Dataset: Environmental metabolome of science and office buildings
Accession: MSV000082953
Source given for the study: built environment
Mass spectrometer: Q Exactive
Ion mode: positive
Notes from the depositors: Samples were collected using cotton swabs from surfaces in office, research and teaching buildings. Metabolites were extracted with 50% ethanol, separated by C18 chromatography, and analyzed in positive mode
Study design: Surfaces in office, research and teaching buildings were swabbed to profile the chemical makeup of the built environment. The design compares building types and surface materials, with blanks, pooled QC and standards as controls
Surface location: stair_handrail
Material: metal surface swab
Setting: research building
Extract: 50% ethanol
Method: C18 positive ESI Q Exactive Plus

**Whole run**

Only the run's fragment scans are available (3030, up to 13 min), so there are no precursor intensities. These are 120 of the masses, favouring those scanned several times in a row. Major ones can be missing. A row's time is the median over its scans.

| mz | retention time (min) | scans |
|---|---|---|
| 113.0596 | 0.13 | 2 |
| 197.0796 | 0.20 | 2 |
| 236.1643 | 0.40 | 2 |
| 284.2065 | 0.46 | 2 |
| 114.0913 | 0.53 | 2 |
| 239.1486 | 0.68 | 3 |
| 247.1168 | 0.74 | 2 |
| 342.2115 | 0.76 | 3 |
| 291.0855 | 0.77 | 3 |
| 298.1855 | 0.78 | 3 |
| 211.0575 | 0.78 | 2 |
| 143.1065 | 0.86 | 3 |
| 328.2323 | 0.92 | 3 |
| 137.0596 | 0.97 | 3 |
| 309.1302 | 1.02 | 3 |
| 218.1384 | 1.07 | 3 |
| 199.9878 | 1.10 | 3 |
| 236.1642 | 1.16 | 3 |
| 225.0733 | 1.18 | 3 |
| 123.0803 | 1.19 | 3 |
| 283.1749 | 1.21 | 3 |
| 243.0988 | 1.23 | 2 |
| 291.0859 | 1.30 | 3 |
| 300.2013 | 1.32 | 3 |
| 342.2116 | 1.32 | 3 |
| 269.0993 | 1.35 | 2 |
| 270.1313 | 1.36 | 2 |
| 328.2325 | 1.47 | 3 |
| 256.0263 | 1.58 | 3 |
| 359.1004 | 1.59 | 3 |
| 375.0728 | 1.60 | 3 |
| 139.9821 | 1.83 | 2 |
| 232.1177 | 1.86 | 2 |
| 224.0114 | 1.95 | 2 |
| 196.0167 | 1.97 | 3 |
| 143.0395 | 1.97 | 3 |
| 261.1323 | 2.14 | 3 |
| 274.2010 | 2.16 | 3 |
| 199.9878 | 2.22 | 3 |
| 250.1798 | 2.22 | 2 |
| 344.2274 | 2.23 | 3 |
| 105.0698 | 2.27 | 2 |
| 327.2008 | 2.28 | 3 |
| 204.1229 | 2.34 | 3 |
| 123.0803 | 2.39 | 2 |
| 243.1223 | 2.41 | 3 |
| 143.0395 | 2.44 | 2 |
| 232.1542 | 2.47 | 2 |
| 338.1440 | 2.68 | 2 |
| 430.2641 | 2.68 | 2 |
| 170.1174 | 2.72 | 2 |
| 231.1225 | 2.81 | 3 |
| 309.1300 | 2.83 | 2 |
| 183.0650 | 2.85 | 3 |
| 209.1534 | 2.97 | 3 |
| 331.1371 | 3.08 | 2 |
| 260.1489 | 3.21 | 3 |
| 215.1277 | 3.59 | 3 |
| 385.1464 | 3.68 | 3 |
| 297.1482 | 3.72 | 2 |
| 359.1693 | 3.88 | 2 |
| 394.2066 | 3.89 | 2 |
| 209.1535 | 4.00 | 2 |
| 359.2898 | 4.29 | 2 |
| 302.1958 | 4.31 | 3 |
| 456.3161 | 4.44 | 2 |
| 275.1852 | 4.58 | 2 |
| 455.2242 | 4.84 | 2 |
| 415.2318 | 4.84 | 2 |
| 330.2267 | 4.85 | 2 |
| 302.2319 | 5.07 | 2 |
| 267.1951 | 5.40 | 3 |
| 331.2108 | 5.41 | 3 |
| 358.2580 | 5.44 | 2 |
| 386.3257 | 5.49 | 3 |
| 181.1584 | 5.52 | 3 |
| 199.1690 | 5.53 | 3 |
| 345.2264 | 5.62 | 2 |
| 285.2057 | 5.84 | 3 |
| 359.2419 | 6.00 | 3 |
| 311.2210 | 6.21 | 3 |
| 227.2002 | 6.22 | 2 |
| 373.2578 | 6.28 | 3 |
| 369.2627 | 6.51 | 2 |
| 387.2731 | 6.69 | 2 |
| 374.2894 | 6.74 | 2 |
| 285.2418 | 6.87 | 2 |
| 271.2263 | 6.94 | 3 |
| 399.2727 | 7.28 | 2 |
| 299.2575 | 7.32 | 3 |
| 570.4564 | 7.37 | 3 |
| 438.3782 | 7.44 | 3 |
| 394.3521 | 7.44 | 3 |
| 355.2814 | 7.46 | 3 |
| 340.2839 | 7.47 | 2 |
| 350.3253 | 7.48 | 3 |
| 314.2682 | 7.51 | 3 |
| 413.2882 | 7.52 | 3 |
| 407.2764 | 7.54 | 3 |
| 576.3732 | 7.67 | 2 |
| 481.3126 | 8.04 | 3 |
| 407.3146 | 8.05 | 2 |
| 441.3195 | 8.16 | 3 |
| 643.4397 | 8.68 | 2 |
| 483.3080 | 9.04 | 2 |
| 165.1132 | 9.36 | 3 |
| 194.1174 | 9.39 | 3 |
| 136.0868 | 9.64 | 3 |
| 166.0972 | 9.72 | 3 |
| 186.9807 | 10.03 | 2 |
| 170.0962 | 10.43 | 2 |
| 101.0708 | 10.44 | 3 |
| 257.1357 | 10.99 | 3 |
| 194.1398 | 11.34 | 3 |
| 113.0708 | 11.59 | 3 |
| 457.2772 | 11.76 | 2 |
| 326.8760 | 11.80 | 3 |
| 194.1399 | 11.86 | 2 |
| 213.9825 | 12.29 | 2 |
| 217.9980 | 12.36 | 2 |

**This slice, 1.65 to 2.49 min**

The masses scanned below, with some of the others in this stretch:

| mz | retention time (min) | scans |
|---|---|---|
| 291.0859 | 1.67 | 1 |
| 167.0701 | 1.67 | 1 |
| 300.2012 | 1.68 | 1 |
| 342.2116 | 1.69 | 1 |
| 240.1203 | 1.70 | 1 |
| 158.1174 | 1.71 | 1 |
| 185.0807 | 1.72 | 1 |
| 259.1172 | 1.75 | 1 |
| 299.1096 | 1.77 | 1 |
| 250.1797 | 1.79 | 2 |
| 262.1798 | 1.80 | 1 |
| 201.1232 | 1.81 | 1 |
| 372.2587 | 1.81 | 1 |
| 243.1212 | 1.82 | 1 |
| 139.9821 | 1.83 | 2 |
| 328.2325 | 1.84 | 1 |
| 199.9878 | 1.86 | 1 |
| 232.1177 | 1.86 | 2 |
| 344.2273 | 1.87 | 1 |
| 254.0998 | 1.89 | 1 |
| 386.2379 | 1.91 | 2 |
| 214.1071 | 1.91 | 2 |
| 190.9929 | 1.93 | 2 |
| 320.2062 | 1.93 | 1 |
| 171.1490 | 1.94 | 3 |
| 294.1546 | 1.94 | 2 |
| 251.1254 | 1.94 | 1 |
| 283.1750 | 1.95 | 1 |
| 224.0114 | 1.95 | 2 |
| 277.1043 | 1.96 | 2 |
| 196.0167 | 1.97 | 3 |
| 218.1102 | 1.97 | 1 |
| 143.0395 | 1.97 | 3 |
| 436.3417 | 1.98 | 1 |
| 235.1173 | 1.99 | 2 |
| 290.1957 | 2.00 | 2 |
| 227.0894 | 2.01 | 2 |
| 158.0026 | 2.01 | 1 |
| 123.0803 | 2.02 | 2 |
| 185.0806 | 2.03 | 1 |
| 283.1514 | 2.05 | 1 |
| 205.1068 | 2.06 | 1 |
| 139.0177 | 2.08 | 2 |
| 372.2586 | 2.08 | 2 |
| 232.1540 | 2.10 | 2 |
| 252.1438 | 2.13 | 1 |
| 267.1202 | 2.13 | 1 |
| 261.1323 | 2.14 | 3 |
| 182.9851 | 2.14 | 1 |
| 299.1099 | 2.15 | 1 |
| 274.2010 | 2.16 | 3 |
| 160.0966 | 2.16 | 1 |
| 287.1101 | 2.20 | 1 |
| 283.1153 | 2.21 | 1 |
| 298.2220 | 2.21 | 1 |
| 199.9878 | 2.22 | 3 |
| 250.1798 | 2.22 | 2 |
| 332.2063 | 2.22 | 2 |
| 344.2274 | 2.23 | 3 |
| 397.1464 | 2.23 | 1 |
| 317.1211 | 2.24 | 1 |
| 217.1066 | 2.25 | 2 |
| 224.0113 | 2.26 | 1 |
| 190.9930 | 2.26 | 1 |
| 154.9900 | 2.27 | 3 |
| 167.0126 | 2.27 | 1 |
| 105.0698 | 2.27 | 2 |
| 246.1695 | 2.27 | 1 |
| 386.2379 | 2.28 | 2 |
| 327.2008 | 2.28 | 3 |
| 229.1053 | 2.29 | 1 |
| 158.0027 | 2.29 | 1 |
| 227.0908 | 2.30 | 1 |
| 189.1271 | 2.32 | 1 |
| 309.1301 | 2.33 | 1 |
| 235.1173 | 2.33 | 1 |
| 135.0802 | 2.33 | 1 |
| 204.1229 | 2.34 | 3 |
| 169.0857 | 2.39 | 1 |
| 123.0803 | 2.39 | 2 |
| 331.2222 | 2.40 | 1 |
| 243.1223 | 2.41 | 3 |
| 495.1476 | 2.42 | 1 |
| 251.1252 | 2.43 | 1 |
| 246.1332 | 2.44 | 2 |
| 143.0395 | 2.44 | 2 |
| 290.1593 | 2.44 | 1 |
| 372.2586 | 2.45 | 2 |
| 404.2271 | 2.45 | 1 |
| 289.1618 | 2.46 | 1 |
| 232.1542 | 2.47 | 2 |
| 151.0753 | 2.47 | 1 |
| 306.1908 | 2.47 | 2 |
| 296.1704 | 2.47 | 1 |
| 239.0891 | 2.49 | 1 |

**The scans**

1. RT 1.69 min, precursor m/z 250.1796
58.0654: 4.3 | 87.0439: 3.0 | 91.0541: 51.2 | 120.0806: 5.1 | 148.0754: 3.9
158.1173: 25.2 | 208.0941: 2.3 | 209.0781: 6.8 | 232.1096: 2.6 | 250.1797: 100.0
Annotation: Ion C15H24NO2+, likely [M]+ of C15H24NO2; structure open.
Fragment ions: 58.0654: C3H8N+ loss of C12H16O2 | 87.0439: C4H7O2+ loss of C11H17N | 91.0541: C7H7+ loss of C8H17NO2 | 120.0806: C8H10N+ loss of C7H14O2 | 148.0754: C9H10NO+ loss of C6H14O | 158.1173: C8H16NO2+ loss of C7H8 | 250.1797: precursor
Possible structures for C15H24NO2 [M]+ (probability): C[N+](C)(CCCCCC(=O)O)Cc1ccccc1 (in silico) (23%) | something else (77%)

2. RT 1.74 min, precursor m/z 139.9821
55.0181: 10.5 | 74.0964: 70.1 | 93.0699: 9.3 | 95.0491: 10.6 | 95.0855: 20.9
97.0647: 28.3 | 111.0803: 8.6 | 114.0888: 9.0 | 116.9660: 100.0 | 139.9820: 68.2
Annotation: No confident formula. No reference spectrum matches.

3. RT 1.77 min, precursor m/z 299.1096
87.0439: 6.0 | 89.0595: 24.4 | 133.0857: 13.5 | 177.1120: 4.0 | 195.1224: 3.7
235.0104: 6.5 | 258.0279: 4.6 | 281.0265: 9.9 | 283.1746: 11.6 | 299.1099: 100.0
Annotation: Best ion formula, uncertain: C12H20NaO7+. This spectrum alone may not be enough to confirm it.
Fragment ions: 87.0439: C4H7O2+ | 89.0595: C4H9O2+ | 133.0857: C6H13O3+ loss of C6H7NaO4 | 177.1120: C8H17O4+ loss of C4H3NaO3 | 195.1224: C8H19O5+ loss of C4HNaO2 | 299.1099: precursor
Possible structures for C12H20O7 [M+Na]+ (probability): Triethyl citrate, CCOC(=O)CC(O)(CC(=O)OCC)C(=O)OCC (44%) | something else (56%)

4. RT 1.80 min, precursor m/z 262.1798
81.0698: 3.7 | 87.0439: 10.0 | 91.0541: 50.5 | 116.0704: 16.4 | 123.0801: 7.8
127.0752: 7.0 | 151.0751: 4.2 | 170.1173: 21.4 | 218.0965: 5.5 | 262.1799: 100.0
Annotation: Ion C16H24NO2+, likely [M+H]+ of C16H23NO2; structure open.
Fragment ions: 81.0698: C6H9+ loss of C10H15NO2 | 87.0439: C4H7O2+ loss of C12H17N | 91.0541: C7H7+ loss of C9H17NO2 | 116.0704: C5H10NO2+ loss of C11H14 | 123.0801: C8H11O+ loss of C8H13NO | 127.0752: C7H11O2+ loss of C9H13N | 151.0751: C9H11O2+ loss of C7H13N | 170.1173: C9H16NO2+ loss of C7H8 | 262.1799: precursor

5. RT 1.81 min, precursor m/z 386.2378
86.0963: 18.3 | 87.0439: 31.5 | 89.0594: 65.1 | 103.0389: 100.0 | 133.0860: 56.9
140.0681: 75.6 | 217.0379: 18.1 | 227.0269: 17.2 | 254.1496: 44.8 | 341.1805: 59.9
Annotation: Ion C16H36NO9+, likely [M+NH4]+ of C16H32O9; structure open.
Fragment ions: 87.0439: C4H7O2+ | 89.0594: C4H9O2+ | 103.0389: C4H7O3+ | 133.0860: C6H13O3+ | 341.1805: C14H29O9+ loss of C2H7N
Possible structures for C16H32O9 [M+NH4]+ (probability): CCOC(=O)COCCOCCOCCOCCOCCOCCO (15%) | something else (85%)

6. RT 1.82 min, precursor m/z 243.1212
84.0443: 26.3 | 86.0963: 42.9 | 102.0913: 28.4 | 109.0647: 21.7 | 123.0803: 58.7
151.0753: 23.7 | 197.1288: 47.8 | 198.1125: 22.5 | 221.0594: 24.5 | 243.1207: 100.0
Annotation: By mass alone: 151.0753 C9H11O2+, 123.0803 C8H11O+, 109.0647 C7H9O+, 102.0913 C5H12NO+, 86.0963 C5H12N+, 84.0443 C4H6NO+. No confident formula. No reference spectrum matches.

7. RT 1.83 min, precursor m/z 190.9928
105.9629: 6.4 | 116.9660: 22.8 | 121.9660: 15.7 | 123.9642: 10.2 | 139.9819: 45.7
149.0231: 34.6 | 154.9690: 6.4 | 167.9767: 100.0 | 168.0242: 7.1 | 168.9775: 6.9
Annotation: Likely inorganic or metal-containing ion.

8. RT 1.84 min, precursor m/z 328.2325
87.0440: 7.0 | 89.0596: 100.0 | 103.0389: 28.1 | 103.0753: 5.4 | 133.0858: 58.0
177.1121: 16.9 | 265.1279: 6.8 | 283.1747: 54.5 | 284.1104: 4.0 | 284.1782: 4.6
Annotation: Ion C14H34NO7+, likely [M+NH4]+ of C14H30O7; structure open.
Fragment ions: 87.0440: C4H7O2+ | 89.0596: C4H9O2+ | 103.0389: C4H7O3+ | 103.0753: C5H11O2+ | 133.0858: C6H13O3+ | 177.1121: C8H17O4+ | 283.1747: C12H27O7+ loss of C2H7N
Possible structures for C14H30O7 [M+NH4]+ (probability): CCOCCOCCOCCOCCOCCOCCO (21%) | CCC(O)COCCOCCOCCOCCOCCO (4%) | something else (75%)

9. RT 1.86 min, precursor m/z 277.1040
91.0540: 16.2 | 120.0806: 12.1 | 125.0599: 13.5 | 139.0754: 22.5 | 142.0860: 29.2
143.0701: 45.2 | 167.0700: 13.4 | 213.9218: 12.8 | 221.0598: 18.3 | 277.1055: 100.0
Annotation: By mass alone: 143.0701 C7H11O3+, 142.0860 C7H12NO2+, 139.0754 C8H11O2+, 125.0599 C7H9O2+, 120.0806 C8H10N+, 91.0540 C7H7+. No confident formula. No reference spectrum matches.

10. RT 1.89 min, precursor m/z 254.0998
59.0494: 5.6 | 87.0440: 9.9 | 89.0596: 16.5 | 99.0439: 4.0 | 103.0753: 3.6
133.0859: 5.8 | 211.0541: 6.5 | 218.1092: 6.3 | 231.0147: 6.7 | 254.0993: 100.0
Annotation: [M+Na]+ of C10H17NO5, probably Suberyl glycine, O=C(O)CCCCCCC(=O)NCC(=O)O. This ion alone may not settle the call.
Fragment ions: 59.0494: C3H7O+ loss of C7H10NNaO4 | 87.0440: C4H7O2+ loss of C6H10NNaO3 | 89.0596: C4H9O2+ loss of C6H8NNaO3 | 99.0439: C5H7O2+ loss of C5H10NNaO3 | 103.0753: C5H11O2+ loss of C5H6NNaO3 | 133.0859: C6H13O3+ loss of C4H4NNaO2 | 254.0993: precursor

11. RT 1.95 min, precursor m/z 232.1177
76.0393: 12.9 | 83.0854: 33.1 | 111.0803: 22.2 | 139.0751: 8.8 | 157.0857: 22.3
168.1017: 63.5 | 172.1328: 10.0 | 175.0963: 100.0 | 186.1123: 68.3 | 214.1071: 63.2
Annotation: Comes out with scan 10, and the two masses fit one molecule, C10H17NO5, as [M+Na]+ there and [M+H]+ here. Putatively Suberyl glycine (C10H17NO5, [M+H]+): C(CCCCCC(=O)O)C(O)=NCC(=O)O A positional isomer or stereoisomer could give the same spectrum. Class: Carboxylic acids and derivatives.
Fragment ions: 76.0393: C2H6NO2+ loss of C8H12O3 | 83.0854: C6H11+ loss of C4H7NO5 | 111.0803: C7H11O+ loss of C3H7NO4 | 139.0751: C8H11O2+ loss of C2H7NO3 | 157.0857: C8H13O3+ loss of C2H5NO2 | 168.1017: C9H14NO2+ loss of CH2O2 + H2O | 175.0963: C8H15O4+ loss of C2H3NO | 186.1123: C9H16NO3+ loss of CH2O2 | 214.1071: C10H16NO4+ loss of H2O

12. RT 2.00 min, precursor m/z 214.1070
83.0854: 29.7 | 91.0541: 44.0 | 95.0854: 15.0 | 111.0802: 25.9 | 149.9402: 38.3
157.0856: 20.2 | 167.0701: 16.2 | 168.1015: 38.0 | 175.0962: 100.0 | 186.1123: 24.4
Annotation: Composition C10H16NO4+; not identified further. May be an in-source fragment.
Fragment ions: 83.0854: C6H11+ loss of C4H5NO4 | 91.0541: C7H7+ loss of C3H9NO4 | 95.0854: C7H11+ loss of C3H5NO4 | 111.0802: C7H11O+ loss of C3H5NO3 | 157.0856: C8H13O3+ loss of C2H3NO | 167.0701: C9H11O3+ loss of CH5NO | 168.1015: C9H14NO2+ loss of CH2O2 | 175.0962: C8H15O4+ loss of C2HN | 186.1123: C9H16NO3+ loss of CO

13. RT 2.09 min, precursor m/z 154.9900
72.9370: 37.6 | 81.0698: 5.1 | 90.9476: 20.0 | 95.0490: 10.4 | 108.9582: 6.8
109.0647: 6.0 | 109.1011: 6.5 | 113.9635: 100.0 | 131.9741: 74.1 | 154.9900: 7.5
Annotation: Likely inorganic or metal-containing ion.

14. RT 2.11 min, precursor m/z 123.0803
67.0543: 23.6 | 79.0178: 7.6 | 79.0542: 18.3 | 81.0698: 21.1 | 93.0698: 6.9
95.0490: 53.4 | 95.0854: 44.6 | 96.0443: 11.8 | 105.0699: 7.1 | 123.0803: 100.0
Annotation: Ion C8H11O+, likely [M+H]+ of C8H10O; structure open.
Fragment ions: 67.0543: C5H7+ loss of C3H4O | 79.0178: C5H3O+ loss of C3H8 | 79.0542: C6H7+ loss of C2H4O | 81.0698: C6H9+ loss of C2H2O | 93.0698: C7H9+ loss of CH2O | 95.0490: C6H7O+ loss of C2H4 | 95.0854: C7H11+ loss of CO | 105.0699: C8H9+ loss of H2O | 123.0803: precursor

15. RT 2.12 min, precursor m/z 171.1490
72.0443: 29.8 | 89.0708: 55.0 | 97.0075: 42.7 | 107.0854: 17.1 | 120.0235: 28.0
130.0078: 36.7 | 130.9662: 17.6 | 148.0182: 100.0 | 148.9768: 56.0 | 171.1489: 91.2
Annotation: Best ion formula, uncertain: C9H19N2O+. This scan alone may not settle the call. Some main peaks are unassigned, so the spectrum may be mixed.

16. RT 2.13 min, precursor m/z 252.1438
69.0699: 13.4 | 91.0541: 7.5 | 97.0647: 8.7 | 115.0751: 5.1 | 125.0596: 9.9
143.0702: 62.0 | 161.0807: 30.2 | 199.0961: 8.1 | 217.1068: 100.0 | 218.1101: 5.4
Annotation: Composition C10H22NO6+; not identified further.
Fragment ions: 69.0699: C5H9+ loss of C5H13NO6 | 91.0541: C7H7+ | 97.0647: C6H9O+ | 115.0751: C6H11O2+ loss of C4H11NO4 | 125.0596: C7H9O2+ | 143.0702: C7H11O3+ | 161.0807: C7H13O4+ loss of C3H9NO2 | 199.0961: C10H15O4+ loss of 2 H2O + NH3 | 217.1068: C10H17O5+ loss of H2O + NH3

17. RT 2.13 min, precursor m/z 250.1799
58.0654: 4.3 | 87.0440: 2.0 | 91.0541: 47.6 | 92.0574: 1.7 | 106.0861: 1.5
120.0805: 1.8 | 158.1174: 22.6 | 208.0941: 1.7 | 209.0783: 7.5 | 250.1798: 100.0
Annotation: Ion C15H24NO2+, likely [M]+ of C15H24NO2; structure open. Likely class: Benzene and substituted derivatives.
Fragment ions: 58.0654: C3H8N+ loss of C12H16O2 | 87.0440: C4H7O2+ loss of C11H17N | 91.0541: C7H7+ loss of C8H17NO2 | 158.1174: C8H16NO2+ loss of C7H8 | 250.1798: precursor
Possible structures for C15H24NO2 [M]+ (probability): C[N+](C)(CCCCCC(=O)O)Cc1ccccc1 (in silico) (23%) | something else (77%)

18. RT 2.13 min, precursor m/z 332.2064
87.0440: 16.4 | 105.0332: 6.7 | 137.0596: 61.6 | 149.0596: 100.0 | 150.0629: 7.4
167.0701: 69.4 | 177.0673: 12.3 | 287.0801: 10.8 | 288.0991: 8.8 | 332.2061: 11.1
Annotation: Ion C16H30NO6+, likely [M+NH4]+ of C16H26O6; structure open. This scan alone may not settle the call.
Fragment ions: 87.0440: C4H7O2+ | 105.0332: C7H5O+ | 137.0596: C8H9O2+ | 149.0596: C9H9O2+ | 167.0701: C9H11O3+ | 332.2061: precursor

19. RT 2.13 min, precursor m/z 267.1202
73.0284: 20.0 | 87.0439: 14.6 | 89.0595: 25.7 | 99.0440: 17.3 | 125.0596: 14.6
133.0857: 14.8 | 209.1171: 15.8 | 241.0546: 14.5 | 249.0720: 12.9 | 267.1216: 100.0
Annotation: By mass alone: 133.0857 C6H13O3+, 125.0596 C7H9O2+, 99.0440 C5H7O2+, 89.0595 C4H9O2+, 87.0439 C4H7O2+, 73.0284 C3H5O2+. No confident formula. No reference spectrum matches.

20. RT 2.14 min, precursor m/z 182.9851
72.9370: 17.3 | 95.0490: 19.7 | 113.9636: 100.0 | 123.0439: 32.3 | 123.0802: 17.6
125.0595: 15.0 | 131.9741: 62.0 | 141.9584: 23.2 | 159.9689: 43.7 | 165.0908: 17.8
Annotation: Reads as iron adduct ion (FeC5H7N2O2+).

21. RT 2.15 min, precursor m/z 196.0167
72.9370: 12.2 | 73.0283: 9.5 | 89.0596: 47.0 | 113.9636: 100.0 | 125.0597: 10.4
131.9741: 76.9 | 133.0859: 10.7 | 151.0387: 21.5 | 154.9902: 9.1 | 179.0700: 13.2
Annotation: Reads as iron adduct ion (FeC6H10N3O+).

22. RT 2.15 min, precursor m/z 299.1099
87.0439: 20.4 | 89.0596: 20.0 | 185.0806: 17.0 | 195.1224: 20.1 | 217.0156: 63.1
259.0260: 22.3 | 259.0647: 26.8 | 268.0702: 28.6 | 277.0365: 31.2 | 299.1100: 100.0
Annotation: Best ion formula, uncertain: C12H20NaO7+. This spectrum alone may not be enough to confirm it.

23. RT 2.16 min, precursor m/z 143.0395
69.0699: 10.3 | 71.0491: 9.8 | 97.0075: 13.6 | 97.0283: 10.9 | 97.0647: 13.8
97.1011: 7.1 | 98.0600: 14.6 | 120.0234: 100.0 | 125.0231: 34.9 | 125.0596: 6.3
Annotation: By mass alone: 98.0600 C5H8NO+, 97.0647 C6H9O+, 71.0491 C4H7O+, 69.0699 C5H9+. No confident formula. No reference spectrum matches.

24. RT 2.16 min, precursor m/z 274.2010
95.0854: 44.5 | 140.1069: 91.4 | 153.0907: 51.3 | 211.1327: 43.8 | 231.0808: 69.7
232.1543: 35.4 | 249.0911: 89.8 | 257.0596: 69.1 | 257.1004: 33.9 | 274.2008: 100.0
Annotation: Best ion formula, uncertain: C14H28NO4+.
Fragment ions: 95.0854: C7H11+ loss of C7H17NO4 | 211.1327: C12H19O3+ | 232.1543: C11H22NO4+ loss of C3H6 | 274.2008: precursor

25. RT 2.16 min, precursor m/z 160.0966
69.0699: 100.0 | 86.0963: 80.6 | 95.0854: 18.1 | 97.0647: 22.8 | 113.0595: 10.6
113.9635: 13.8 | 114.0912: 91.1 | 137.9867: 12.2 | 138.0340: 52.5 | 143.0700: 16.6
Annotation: Ion C7H14NO3+, likely [M+H]+ of C7H13NO3; structure open.
Fragment ions: 69.0699: C5H9+ loss of C2H5NO3 | 86.0963: C5H12N+ loss of C2H2O3 | 97.0647: C6H9O+ loss of CH5NO2 | 113.0595: C6H9O2+ loss of CH5NO | 114.0912: C6H12NO+ loss of CH2O2 | 143.0700: C7H11O3+ loss of NH3

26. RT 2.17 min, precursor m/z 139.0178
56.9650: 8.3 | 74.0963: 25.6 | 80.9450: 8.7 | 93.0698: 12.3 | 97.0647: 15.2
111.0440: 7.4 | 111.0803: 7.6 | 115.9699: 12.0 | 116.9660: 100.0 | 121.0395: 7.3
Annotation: No confident formula. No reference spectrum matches.

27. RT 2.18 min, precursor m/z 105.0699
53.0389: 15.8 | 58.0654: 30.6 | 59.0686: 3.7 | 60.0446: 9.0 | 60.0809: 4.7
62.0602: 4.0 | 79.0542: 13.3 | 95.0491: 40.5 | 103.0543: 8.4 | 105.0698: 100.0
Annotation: Composition C8H9+; not identified further.

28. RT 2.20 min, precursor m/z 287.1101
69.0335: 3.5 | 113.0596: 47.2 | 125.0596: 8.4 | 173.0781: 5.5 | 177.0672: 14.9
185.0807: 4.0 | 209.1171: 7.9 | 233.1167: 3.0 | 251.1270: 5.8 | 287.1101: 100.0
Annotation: By mass alone: 125.0596 C7H9O2+, 113.0596 C6H9O2+, 69.0335 C4H5O+. No confident formula. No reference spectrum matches.

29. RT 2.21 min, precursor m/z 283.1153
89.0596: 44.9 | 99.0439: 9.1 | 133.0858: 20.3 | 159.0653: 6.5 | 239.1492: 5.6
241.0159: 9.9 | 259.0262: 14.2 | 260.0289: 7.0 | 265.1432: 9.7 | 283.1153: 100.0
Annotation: Best ion formula, uncertain: C12H20NaO6+. This spectrum alone may not be enough to confirm it.
Fragment ions: 89.0596: C4H9O2+ loss of C8H11NaO4 | 99.0439: C5H7O2+ loss of C7H13NaO4 | 133.0858: C6H13O3+ loss of C6H7NaO3 | 159.0653: C7H11O4+ loss of C5H9NaO2 | 283.1153: precursor

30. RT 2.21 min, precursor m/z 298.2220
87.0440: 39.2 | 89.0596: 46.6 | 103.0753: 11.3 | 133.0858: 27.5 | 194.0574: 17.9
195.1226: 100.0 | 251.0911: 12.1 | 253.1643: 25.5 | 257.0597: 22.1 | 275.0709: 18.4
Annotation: Ion C13H32NO6+, likely [M+NH4]+ of C13H28O6; structure open.
Fragment ions: 87.0440: C4H7O2+ | 89.0596: C4H9O2+ | 103.0753: C5H11O2+ | 133.0858: C6H13O3+ | 195.1226: C8H19O5+ loss of C5H13NO | 253.1643: C11H25O6+ loss of C2H7N

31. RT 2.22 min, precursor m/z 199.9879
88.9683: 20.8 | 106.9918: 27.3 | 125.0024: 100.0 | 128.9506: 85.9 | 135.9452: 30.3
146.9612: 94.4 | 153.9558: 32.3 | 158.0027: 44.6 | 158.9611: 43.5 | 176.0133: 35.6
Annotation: Reads as iron adduct ion (FeC5H8N2O3+).

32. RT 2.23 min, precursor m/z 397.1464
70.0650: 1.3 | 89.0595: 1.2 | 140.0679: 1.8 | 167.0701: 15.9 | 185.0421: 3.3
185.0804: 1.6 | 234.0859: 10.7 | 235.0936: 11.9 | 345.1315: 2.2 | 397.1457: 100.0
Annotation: [M+Na]+ of C17H26O9; a weak lead is Dihydrosyringin, COc1cc(CCCO)cc(OC)c1OC1OC(CO)C(O)C(O)C1O or something close to it.
Fragment ions: 89.0595: C4H9O2+ | 167.0701: C9H11O3+ | 185.0421: C6H10NaO5+ | 185.0804: C9H13O4+ | 234.0859: C11H15NaO4+• | 235.0936: C11H16NaO4+ loss of C6H10O5 | 397.1457: precursor
Possible structures for C17H26O9 [M+Na]+ (probability): Dihydrosyringin, COc1cc(CCCO)cc(OC)c1OC1OC(CO)C(O)C(O)C1O (41%) | something else (59%)

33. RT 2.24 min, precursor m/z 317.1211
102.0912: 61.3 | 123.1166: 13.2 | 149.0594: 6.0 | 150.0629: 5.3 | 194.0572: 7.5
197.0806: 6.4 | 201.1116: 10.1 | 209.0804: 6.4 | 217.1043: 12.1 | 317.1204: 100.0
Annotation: By mass alone: 123.1166 C9H15+, 102.0912 C5H12NO+. No confident formula. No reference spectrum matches.

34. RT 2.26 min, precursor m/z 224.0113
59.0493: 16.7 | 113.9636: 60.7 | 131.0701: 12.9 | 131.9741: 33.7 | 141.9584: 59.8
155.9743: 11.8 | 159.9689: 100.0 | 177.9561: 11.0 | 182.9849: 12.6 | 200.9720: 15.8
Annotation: Reads as iron adduct ion (FeC7H10N3O2+).

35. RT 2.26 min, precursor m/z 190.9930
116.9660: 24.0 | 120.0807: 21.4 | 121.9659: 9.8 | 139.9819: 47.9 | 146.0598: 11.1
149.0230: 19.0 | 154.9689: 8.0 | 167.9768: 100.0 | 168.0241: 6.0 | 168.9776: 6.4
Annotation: Likely inorganic or metal-containing ion.

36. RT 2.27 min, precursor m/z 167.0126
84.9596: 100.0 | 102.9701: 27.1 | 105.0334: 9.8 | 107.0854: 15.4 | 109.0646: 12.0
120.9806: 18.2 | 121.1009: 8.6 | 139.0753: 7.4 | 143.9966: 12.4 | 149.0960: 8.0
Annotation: Likely inorganic or metal-containing ion. This scan alone may not settle the call.

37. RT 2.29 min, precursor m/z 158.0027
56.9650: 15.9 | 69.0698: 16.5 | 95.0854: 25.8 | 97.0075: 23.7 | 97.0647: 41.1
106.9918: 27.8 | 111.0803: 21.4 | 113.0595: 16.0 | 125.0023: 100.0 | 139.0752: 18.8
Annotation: No confident formula. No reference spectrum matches.

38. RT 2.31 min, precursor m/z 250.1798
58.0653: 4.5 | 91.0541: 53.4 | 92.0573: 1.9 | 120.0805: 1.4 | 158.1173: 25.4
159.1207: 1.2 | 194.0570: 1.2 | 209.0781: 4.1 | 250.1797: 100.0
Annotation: Ion C15H24NO2+, likely [M]+ of C15H24NO2; structure open. Likely class: Benzene and substituted derivatives.
Fragment ions: 58.0653: C3H8N+ loss of C12H16O2 | 91.0541: C7H7+ loss of C8H17NO2 | 158.1173: C8H16NO2+ loss of C7H8 | 250.1797: precursor
Possible structures for C15H24NO2 [M]+ (probability): C[N+](C)(CCCCCC(=O)O)Cc1ccccc1 (in silico) (23%) | something else (77%)

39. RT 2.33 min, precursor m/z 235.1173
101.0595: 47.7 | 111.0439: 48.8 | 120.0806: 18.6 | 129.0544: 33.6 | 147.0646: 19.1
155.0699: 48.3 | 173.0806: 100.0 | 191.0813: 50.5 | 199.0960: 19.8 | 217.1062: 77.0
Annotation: Losses from the precursor: H2O to 217.1062, 2 H2O to 199.0960. By mass alone: 173.0806 C8H13O4+, 129.0544 C6H9O3+, 120.0806 C8H10N+, 101.0595 C5H9O2+. No confident formula. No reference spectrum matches.

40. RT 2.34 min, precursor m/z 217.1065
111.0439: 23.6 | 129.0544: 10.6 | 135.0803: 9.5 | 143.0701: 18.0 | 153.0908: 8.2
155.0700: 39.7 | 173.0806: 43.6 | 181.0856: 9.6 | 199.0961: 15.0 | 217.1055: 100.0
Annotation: Composition C10H17O5+; not identified further.
Fragment ions: 111.0439: C6H7O2+ loss of C4H10O3 | 129.0544: C6H9O3+ loss of C4H8O2 | 135.0803: C9H11O+ | 143.0701: C7H11O3+ loss of C3H6O2 | 153.0908: C9H13O2+ loss of CH2O2 + H2O | 155.0700: C8H11O3+ loss of C2H6O2 | 173.0806: C8H13O4+ loss of C2H4O | 181.0856: C10H13O3+ loss of 2 H2O | 199.0961: C10H15O4+ loss of H2O | 217.1055: precursor

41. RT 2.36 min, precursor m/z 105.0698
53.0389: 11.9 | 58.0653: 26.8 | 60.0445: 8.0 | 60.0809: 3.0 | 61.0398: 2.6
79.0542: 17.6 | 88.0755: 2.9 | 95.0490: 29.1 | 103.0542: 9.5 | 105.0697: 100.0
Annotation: Composition C8H9+; not identified further.

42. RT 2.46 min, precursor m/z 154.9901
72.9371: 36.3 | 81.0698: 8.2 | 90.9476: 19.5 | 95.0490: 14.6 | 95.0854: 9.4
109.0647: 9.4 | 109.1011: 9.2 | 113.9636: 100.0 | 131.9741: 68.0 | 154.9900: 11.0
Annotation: Likely inorganic or metal-containing ion.

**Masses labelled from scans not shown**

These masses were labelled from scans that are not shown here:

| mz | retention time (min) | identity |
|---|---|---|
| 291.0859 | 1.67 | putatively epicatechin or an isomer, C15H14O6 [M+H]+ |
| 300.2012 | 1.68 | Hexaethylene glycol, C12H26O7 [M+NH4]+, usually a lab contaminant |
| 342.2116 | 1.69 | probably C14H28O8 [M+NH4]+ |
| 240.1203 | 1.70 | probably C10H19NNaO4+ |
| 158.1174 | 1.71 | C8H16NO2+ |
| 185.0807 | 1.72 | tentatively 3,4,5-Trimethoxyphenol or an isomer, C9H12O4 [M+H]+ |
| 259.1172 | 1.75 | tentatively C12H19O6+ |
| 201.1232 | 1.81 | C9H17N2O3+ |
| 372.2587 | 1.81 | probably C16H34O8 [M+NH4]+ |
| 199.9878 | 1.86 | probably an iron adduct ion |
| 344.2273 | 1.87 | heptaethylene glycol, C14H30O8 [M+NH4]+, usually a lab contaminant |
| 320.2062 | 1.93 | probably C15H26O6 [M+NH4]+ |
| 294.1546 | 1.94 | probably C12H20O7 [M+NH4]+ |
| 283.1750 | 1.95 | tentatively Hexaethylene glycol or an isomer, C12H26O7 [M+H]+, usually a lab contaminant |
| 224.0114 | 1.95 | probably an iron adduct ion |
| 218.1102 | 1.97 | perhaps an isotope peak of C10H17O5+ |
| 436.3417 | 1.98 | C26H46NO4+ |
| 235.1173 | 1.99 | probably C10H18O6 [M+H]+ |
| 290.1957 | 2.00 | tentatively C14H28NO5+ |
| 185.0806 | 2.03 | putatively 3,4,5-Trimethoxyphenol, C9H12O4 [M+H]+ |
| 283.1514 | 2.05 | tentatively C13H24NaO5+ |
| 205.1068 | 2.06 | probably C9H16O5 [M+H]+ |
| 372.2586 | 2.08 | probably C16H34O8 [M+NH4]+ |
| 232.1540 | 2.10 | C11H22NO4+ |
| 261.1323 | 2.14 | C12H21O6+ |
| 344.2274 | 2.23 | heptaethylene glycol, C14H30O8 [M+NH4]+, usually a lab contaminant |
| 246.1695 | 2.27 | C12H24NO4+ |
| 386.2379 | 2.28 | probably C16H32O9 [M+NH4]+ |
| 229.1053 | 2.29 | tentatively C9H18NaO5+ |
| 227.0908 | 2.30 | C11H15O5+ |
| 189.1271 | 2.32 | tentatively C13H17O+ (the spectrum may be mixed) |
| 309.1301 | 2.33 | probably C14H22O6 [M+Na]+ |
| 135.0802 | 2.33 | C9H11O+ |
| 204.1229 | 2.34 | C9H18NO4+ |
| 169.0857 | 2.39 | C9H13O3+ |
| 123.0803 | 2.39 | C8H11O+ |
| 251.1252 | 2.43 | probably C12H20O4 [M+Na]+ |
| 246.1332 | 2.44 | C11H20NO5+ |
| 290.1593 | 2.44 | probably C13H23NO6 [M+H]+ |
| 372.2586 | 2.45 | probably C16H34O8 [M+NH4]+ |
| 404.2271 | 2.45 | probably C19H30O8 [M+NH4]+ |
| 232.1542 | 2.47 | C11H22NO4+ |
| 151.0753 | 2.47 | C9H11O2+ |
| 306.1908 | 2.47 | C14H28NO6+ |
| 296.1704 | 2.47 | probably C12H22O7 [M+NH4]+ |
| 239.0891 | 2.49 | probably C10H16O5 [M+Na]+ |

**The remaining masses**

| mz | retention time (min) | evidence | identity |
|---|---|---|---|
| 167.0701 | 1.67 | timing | probably [M+H-H2O]+ of the molecule that gives 185.0807 (tentatively 3,4,5-Trimethoxyphenol or an isomer) |
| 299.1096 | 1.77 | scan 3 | tentatively C12H20NaO7+ |
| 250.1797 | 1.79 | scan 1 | probably C15H24NO2 [M]+ |
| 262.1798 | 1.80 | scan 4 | probably C16H23NO2 [M+H]+ |
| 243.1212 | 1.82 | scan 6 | unlabelled |
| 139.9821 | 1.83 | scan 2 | unlabelled |
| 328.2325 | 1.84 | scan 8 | probably C14H30O7 [M+NH4]+ |
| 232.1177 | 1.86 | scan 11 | putatively Suberyl glycine, C10H17NO5 [M+H]+ |
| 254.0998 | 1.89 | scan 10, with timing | probably [M+Na]+ of the molecule that gives 232.1177 (putatively Suberyl glycine) |
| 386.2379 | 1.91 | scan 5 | probably C16H32O9 [M+NH4]+ |
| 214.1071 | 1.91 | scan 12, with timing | probably [M+H-H2O]+ of the molecule that gives 232.1177 (putatively Suberyl glycine) |
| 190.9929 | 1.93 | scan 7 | probably an inorganic or metal-containing ion |
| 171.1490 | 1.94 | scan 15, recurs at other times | tentatively C9H19N2O+ (the spectrum may be mixed) (perhaps background, or a peak's tail) |
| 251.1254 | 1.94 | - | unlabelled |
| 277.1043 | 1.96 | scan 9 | unlabelled |
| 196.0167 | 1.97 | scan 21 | probably an iron adduct ion |
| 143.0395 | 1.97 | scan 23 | unlabelled |
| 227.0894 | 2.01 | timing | probably [M+Na]+ of the molecule that gives 205.1068 (C9H16O5) |
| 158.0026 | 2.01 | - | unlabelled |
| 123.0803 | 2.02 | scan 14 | probably C8H10O [M+H]+ |
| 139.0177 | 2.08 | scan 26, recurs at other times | unlabelled (perhaps background, or a peak's tail) |
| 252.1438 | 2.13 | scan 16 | C10H22NO6+ |
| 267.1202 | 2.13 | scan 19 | unlabelled |
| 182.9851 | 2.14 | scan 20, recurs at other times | probably an iron adduct ion (perhaps background, or a peak's tail) |
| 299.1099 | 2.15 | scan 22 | tentatively C12H20NaO7+ |
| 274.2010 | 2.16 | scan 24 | tentatively C14H28NO4+ |
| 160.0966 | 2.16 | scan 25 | probably C7H13NO3 [M+H]+ |
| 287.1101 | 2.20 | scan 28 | unlabelled |
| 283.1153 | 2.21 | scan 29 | tentatively C12H20NaO6+ |
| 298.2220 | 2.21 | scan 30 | probably C13H28O6 [M+NH4]+ |
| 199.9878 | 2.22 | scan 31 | probably an iron adduct ion |
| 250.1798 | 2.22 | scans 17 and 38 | probably C15H24NO2 [M]+ |
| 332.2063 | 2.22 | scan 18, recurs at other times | probably C16H26O6 [M+NH4]+ (perhaps background, or a peak's tail) |
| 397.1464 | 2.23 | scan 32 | tentatively Dihydrosyringin or an isomer, C17H26O9 [M+Na]+ |
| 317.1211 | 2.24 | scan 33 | unlabelled |
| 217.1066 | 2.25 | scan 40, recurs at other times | C10H17O5+ (perhaps background, or a peak's tail) |
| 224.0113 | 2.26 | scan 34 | probably an iron adduct ion |
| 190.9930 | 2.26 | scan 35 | probably an inorganic or metal-containing ion |
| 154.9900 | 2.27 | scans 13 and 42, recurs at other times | probably an inorganic or metal-containing ion (perhaps background, or a peak's tail) |
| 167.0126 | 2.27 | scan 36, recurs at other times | probably an inorganic or metal-containing ion (perhaps background, or a peak's tail) |
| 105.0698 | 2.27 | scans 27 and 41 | probably C8H9+ |
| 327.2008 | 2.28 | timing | probably [M+H]+ of the molecule that gives 344.2274 (heptaethylene glycol), usually a lab contaminant |
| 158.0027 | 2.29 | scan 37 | unlabelled |
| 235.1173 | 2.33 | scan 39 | unlabelled |
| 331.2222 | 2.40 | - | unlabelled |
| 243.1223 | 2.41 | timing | probably [M+H-2H2O]+ of the molecule that gives 296.1704 (C12H22O7) |
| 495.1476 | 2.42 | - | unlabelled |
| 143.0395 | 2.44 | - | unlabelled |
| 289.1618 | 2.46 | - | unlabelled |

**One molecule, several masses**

- At 1.72 min, 2 masses probably come from one molecule, tentatively 3,4,5-Trimethoxyphenol or an isomer (C9H12O4): 185.0807 [M+H]+ and 167.0701 [M+H-H2O]+.
- At 1.86 min, 3 masses probably come from one molecule, putatively Suberyl glycine (C10H17NO5): 232.1177 [M+H]+, 254.0998 [M+Na]+ and 214.1071 [M+H-H2O]+.
- At 2.06 min, 2 masses probably come from one molecule, C9H16O5: 205.1068 [M+H]+ and 227.0894 [M+Na]+.
- At 2.23 min, 2 masses probably come from one molecule, heptaethylene glycol (C14H30O8), usually a lab contaminant: 344.2274 [M+NH4]+ and 327.2008 [M+H]+.
- At 2.47 min, 2 masses probably come from one molecule, C12H22O7: 296.1704 [M+NH4]+ and 243.1223 [M+H-2H2O]+.